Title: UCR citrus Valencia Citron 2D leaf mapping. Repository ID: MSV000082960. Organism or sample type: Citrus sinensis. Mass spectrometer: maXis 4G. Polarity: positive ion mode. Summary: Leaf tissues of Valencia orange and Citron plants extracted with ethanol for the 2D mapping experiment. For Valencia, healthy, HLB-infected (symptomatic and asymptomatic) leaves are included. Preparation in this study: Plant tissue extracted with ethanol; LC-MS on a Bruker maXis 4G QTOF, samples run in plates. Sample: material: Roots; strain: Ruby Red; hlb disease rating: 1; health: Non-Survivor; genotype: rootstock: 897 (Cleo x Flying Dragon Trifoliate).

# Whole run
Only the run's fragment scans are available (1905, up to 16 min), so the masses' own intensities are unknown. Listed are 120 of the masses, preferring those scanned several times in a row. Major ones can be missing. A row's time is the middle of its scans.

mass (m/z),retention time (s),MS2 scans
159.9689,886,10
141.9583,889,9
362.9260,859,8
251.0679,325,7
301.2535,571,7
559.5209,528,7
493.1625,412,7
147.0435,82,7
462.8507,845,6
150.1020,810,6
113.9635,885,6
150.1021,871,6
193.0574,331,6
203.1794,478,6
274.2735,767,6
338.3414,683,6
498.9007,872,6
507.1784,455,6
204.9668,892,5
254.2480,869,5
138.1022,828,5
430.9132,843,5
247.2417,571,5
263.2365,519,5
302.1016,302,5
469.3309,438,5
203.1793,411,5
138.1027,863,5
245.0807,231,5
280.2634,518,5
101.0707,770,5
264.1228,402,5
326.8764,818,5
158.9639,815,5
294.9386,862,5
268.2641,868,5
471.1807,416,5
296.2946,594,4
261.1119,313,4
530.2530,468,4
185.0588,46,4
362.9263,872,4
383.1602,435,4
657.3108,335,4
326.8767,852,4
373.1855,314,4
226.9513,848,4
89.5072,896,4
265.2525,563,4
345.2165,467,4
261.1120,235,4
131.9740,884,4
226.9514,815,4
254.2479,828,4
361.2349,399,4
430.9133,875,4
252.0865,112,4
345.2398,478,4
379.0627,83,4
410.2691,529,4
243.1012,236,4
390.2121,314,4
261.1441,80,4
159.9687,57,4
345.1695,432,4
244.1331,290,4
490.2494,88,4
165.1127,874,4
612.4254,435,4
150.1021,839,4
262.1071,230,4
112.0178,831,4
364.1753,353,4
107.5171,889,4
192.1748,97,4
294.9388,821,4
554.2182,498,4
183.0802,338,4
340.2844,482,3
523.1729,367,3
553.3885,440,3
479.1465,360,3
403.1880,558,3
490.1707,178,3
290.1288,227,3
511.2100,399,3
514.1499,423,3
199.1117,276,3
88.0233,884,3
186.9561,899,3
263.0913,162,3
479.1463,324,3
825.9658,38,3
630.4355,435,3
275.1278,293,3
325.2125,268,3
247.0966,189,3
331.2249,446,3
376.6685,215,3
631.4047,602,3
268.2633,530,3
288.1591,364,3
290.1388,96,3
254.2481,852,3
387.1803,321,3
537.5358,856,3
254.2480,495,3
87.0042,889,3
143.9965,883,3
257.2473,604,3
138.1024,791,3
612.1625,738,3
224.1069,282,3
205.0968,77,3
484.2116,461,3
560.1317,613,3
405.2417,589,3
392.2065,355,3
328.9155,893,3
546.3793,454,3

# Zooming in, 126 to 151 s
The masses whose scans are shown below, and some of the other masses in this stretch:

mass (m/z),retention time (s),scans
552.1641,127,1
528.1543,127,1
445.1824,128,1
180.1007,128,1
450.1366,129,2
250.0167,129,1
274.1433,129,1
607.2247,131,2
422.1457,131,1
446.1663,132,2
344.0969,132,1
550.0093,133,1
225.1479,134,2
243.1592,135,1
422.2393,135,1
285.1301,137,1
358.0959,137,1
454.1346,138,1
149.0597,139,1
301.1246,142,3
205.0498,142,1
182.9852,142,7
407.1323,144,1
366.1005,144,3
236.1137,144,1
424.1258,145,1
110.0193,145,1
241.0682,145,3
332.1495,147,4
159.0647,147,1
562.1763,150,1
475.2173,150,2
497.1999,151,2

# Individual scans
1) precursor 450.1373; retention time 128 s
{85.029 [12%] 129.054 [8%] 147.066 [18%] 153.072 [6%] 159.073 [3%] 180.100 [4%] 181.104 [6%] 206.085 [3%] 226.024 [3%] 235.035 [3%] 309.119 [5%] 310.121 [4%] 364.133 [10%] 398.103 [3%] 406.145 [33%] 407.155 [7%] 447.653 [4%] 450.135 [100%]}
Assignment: Losses from the precursor: CO2 to 406.145, C3H2O3 to 364.133, C2H8NO4P to 309.119. By mass alone: 85.029 C4H5O2+. Candidate ion formulas, none certain: C25H24NO5S+ 0.27.

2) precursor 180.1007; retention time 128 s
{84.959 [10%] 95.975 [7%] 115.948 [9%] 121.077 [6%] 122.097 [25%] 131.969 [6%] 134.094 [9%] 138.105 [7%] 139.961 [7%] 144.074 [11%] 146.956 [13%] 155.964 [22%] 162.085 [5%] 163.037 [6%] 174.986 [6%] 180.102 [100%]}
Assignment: Losses from the precursor: CH2O2 to 134.094. By mass alone: 122.097 C8H12N+.

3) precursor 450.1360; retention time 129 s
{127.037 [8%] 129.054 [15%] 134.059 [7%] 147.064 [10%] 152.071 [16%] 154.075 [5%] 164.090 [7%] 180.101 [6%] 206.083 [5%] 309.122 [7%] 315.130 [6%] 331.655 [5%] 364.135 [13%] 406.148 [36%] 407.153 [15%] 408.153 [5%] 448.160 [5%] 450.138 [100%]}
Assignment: Losses from the precursor: CO2 to 406.148, C3H2O3 to 364.135.

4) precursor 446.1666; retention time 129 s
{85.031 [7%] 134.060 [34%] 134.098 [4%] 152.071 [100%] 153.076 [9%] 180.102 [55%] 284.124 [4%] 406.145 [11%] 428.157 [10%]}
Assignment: Ion formula probably C19H28NO11+.
Peak formulas, by exact mass: 428.157 = C19H26NO10+ loss of H2O; 180.102 = C10H14NO2+; 152.071 = C8H10NO2+; 134.060 = C8H8NO+
Chance of each structure for C19H27NO11 [M+H]+: Lucuminamide, NC(=O)C(OC1OC(COC2OCC(O)C(O)C2O)C(O)C(O)C1O)c1ccccc1: 0.31; none of these: 0.69

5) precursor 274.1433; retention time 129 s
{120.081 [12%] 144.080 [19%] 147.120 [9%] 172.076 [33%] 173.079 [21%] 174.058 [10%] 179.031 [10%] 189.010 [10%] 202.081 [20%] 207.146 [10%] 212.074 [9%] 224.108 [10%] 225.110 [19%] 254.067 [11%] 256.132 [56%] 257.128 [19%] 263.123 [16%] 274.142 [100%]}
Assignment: Ion formula probably C16H20NO3+.

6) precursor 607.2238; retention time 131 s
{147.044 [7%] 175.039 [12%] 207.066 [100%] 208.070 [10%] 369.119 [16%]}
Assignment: Ion formula probably C26H39O16+.
Peak formulas, by exact mass: 369.119 = C17H21O9+; 207.066 = C11H11O4+; 175.039 = C10H7O3+; 147.044 = C9H7O2+

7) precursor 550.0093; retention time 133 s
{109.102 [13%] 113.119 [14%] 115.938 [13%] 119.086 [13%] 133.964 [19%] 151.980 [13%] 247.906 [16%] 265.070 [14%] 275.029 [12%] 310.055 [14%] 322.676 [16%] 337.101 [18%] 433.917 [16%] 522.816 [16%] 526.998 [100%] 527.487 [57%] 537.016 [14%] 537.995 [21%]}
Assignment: By mass alone: 119.086 C9H11+, 109.102 C8H13+.

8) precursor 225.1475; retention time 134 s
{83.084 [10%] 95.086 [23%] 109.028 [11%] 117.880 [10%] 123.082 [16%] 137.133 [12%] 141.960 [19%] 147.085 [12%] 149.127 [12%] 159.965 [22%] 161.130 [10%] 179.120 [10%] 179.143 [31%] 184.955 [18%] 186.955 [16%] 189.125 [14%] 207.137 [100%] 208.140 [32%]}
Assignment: Ion formula probably C13H21O3+.
Peak formulas, by exact mass: 207.137 = C13H19O2+ loss of H2O; 179.143 = C12H19O+ loss of CH2O2; 137.133 = C10H17+ loss of C3H4O3; 109.028 = C6H5O2+ loss of C7H16O; 95.086 = C7H11+ loss of C6H10O3

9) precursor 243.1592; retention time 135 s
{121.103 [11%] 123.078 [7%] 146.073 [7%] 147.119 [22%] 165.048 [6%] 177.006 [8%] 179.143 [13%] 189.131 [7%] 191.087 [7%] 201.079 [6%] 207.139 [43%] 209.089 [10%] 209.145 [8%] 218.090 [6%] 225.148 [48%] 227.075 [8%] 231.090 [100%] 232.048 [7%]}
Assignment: The ion is C13H23O4+. Another ion of the same compound would help confirm this. Some main peaks are unassigned, so the spectrum may be mixed.

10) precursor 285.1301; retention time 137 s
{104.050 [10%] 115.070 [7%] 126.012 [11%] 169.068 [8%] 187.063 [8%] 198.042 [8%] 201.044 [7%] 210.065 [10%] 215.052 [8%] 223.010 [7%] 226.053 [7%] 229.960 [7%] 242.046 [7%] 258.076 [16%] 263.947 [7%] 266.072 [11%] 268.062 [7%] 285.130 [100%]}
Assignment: By mass alone: 104.050 C7H6N+.

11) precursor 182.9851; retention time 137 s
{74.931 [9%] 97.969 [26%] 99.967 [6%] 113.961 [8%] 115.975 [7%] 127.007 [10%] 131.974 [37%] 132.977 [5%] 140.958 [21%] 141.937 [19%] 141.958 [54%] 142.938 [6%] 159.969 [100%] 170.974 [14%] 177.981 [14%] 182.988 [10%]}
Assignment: Reads as inorganic or metal-containing ion.

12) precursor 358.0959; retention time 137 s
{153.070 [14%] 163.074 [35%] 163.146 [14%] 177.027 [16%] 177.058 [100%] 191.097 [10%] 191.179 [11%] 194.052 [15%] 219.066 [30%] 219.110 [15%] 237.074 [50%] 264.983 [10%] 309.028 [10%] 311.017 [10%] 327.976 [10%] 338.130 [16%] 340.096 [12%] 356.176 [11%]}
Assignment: C15H20NO7S+; most likely C15H19NO7S as [M+H]+. No structure assigned. This scan alone may not settle the call.
Peak formulas, by exact mass: 237.074 = C12H13O5+ loss of C3H7NO2S; 219.066 = C12H11O4+ loss of C3H9NO3S; 177.058 = C7H13O3S+ loss of C8H7NO4; 163.074 = C10H11O2+ loss of C5H9NO5S; 153.070 = C12H9+

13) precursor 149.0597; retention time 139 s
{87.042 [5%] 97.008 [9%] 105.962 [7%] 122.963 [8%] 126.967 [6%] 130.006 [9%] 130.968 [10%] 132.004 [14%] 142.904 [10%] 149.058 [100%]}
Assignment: Ion formula probably C9H9O2+. This scan alone may not settle the call.

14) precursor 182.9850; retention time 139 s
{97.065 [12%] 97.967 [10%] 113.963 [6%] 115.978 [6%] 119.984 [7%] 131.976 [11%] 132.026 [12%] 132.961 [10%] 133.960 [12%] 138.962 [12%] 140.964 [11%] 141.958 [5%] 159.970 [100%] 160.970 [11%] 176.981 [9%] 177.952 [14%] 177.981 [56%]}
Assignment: Reads as inorganic or metal-containing ion.

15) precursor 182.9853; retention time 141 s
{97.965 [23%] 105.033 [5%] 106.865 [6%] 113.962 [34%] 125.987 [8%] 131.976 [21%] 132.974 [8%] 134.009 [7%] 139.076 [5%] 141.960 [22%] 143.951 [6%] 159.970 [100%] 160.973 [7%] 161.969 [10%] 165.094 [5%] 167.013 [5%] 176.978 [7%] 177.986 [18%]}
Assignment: Reads as inorganic or metal-containing ion.

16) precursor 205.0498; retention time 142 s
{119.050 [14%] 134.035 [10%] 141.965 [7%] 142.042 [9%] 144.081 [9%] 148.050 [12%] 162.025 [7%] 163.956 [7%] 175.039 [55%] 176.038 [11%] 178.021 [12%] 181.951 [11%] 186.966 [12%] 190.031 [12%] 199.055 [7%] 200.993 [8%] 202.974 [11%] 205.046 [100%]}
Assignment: Losses from the precursor: CH2O to 175.039, C3H2O3 to 119.050. Candidate ion formulas, none certain: C11H9O4+ 0.46.

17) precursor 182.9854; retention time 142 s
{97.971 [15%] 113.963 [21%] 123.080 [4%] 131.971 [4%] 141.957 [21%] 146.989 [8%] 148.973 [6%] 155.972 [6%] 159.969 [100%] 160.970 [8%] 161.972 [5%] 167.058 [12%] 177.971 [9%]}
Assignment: Reads as inorganic or metal-containing ion.

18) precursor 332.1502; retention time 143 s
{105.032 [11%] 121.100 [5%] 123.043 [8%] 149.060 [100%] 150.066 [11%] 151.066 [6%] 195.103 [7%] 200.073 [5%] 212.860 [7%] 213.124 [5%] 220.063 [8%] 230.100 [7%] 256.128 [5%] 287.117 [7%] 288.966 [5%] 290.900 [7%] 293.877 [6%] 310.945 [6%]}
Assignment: The ion is C18H22NO5+.
Peak formulas, by exact mass: 230.100 = C10H16NO5+ loss of C8H6; 149.060 = C9H9O2+ loss of C9H13NO3; 123.043 = C7H7O2+; 121.100 = C9H13+

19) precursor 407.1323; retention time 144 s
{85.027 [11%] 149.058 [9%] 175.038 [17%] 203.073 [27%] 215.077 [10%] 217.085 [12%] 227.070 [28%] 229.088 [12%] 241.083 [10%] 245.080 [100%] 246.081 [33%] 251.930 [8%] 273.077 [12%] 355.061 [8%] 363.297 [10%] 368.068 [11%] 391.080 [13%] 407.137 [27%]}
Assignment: C20H23O9+; most likely C20H22O9 as [M+H]+. No structure assigned.
Peak formulas, by exact mass: 407.137 = C20H23O9+ precursor; 273.077 = C15H13O5+ loss of C5H10O4; 245.080 = C14H13O4+ loss of C6H10O5; 227.070 = C14H11O3+ loss of C6H12O6; 217.085 = C13H13O3+ loss of C7H10O6; 215.077 = C6H15O8+ loss of C14H8O; 175.038 = C10H7O3+; 149.058 = C9H9O2+; 85.027 = C4H5O2+
Chance of each structure for C20H24O10 [M+H-H2O]+: Praeroside II, CC1(C)Oc2ccc3ccc(=O)oc3c2C(O)C1OC1OC(CO)C(O)C(O)C1O: 0.07; CC1(C)Oc2ccc3ccc(=O)oc3c2C(OC2OC(CO)C(O)C(O)C2O)C1O: 0.03; none of these: 0.90

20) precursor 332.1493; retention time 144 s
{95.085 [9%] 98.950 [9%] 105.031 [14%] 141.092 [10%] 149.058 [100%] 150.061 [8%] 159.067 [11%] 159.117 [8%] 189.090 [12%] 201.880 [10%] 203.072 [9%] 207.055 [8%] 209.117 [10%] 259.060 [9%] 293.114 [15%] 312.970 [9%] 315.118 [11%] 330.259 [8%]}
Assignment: Ion formula probably C18H22NO5+. Some main peaks are unassigned, so the spectrum may be mixed.

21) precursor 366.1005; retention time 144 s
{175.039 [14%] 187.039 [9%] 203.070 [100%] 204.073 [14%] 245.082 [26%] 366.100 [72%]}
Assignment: The ion is C17H20NO6S+. Class: Coumarins and derivatives.
Peak formulas, by exact mass: 366.100 = C17H20NO6S+ precursor; 203.070 = C12H11O3+ loss of C5H9NO3S; 187.039 = C11H7O3+ loss of C6H13NO3S; 175.039 = C10H7O3+ loss of C7H13NO3S

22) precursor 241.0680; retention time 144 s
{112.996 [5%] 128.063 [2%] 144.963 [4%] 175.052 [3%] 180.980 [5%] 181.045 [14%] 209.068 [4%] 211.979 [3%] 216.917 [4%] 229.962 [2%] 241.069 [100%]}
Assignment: The ion is C9H14NaO6+. This scan alone may not settle the call.

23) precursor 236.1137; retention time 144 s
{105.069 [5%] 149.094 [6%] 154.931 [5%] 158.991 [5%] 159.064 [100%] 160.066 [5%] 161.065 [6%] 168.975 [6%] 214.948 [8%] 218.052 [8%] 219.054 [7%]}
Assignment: [M+NH4]+ of C9H14O6; best candidate, uncertain: triacetin, CC(=O)OCC(COC(C)=O)OC(C)=O. This scan alone may not settle the call.
Peak formulas, by exact mass: 159.064 = C7H11O4+ loss of C2H7NO2; 105.069 = C8H9+
Chance of each structure for C9H14O6 [M+NH4]+: triacetin, CC(=O)OCC(COC(C)=O)OC(C)=O: 0.51; none of these: 0.49

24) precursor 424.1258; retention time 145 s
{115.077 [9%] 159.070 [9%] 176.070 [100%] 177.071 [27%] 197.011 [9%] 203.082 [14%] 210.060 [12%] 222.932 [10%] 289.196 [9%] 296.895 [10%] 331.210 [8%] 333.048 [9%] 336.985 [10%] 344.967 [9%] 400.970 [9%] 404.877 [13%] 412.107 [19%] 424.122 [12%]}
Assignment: Ion formula probably C19H22NO10+. This scan alone may not settle the call.
Peak formulas, by exact mass: 424.122 = C19H22NO10+ precursor; 210.060 = C6H12NO7+; 176.070 = C10H10NO2+

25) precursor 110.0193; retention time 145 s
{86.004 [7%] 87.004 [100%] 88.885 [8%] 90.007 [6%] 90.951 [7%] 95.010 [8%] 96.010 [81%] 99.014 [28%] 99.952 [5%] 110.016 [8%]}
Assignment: Reads as inorganic or metal-containing ion.

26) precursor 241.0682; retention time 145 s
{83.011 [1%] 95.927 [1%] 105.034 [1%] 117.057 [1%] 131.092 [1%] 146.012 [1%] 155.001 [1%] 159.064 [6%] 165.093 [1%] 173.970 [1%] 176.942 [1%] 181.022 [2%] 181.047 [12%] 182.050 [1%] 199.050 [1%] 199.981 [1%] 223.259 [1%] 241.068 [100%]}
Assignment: Elutes with scan 23, and the two masses fit one molecule, C9H14O6, as [M+NH4]+ there and [M+Na]+ here. Likely triacetin, CC(=O)OCC(COC(C)=O)OC(C)=O (C9H14O6, [M+Na]+). Class: Glycerolipids. This scan alone may not settle the call.
Peak formulas, by exact mass: 241.068 = C9H14NaO6+ precursor; 181.047 = C7H10NaO4+ loss of C2H4O2; 105.034 = C7H5O+; 83.011 = C2H4NaO2+ loss of C7H10O4
Chance of each structure for C9H14O6 [M+Na]+: triacetin, CC(=O)OCC(COC(C)=O)OC(C)=O: 0.84; none of these: 0.16

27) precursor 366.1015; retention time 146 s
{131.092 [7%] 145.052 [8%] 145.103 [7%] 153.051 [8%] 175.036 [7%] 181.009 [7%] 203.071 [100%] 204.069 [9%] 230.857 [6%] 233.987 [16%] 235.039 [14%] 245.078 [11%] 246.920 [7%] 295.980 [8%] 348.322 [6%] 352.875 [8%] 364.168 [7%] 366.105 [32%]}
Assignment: C17H20NO6S+; most likely C17H19NO6S as [M+H]+. No structure assigned. Class: Coumarins and derivatives. This scan alone may not settle the call.
Peak formulas, by exact mass: 204.069 = C8H14NO3S+ loss of C9H6O3; 203.071 = C12H11O3+ loss of C5H9NO3S
Chance of each structure for C17H19NO6S [M+H]+: CC1(C)Oc2ccc3ccc(=O)oc3c2C(SCC(N)C(=O)O)C1O (in silico): 0.15; none of these: 0.85

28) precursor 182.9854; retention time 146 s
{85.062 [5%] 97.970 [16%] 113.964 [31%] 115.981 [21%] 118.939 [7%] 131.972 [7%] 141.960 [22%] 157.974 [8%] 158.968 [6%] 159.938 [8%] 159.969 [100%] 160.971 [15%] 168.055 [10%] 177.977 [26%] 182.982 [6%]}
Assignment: Reads as inorganic or metal-containing ion.

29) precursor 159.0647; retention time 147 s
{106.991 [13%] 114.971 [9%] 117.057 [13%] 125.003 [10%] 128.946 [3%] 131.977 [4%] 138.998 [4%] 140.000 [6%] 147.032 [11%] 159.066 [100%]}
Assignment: Ion formula probably C7H11O4+.

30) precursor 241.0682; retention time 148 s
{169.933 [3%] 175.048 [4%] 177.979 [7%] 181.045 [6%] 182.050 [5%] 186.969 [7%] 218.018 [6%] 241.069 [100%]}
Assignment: Comes out with scan 23, and the two masses fit one molecule, C9H14O6, as [M+NH4]+ there and [M+Na]+ here. That would make the ion C9H14NaO6+.

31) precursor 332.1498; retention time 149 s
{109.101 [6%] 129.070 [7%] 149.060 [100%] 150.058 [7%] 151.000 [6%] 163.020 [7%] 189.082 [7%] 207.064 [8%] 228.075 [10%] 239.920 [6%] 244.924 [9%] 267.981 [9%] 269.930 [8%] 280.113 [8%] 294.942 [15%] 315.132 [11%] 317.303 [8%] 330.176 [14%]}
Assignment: Ion formula probably C18H22NO5+.
Peak formulas, by exact mass: 207.064 = C11H11O4+ loss of C7H11NO; 149.060 = C9H9O2+ loss of C9H13NO3; 129.070 = C10H9+; 109.101 = C8H13+

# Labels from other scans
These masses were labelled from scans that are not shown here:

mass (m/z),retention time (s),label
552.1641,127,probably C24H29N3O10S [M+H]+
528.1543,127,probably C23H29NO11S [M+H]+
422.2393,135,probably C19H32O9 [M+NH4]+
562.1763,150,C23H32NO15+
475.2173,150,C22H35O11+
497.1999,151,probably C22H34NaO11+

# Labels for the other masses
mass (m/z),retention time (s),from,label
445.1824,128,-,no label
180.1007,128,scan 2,no label
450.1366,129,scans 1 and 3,no label
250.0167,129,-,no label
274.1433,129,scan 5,tentatively C16H20NO3+
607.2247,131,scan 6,tentatively C26H39O16+
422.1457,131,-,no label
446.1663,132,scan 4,tentatively C19H28NO11+
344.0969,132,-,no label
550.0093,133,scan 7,no label
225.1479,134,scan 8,tentatively C13H21O3+
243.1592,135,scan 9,probably C13H23O4+ (the spectrum may be mixed)
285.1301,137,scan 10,no label
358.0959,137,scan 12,probably C15H19NO7S [M+H]+
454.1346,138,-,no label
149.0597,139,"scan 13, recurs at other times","tentatively C9H9O2+ (perhaps background, or a peak's tail)"
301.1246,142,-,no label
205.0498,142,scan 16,no label
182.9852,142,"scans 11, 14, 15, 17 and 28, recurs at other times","probably an inorganic or metal-containing ion (perhaps background, or a peak's tail)"
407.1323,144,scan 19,probably C20H22O9 [M+H]+
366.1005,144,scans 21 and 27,probably C17H19NO6S [M+H]+
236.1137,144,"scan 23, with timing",probably [M+NH4]+ of the molecule that gives 241.0682 (likely triacetin)
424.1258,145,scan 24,tentatively C19H22NO10+
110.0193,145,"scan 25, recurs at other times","probably an inorganic or metal-containing ion (perhaps background, or a peak's tail)"
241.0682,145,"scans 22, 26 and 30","likely triacetin, C9H14O6 [M+Na]+"
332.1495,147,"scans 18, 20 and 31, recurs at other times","C18H22NO5+ (perhaps background, or a peak's tail)"
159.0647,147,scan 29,tentatively C7H11O4+

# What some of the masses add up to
- At 145 s, 2 masses probably come from one molecule, likely triacetin (C9H14O6): 241.0682 [M+Na]+ and 236.1137 [M+NH4]+.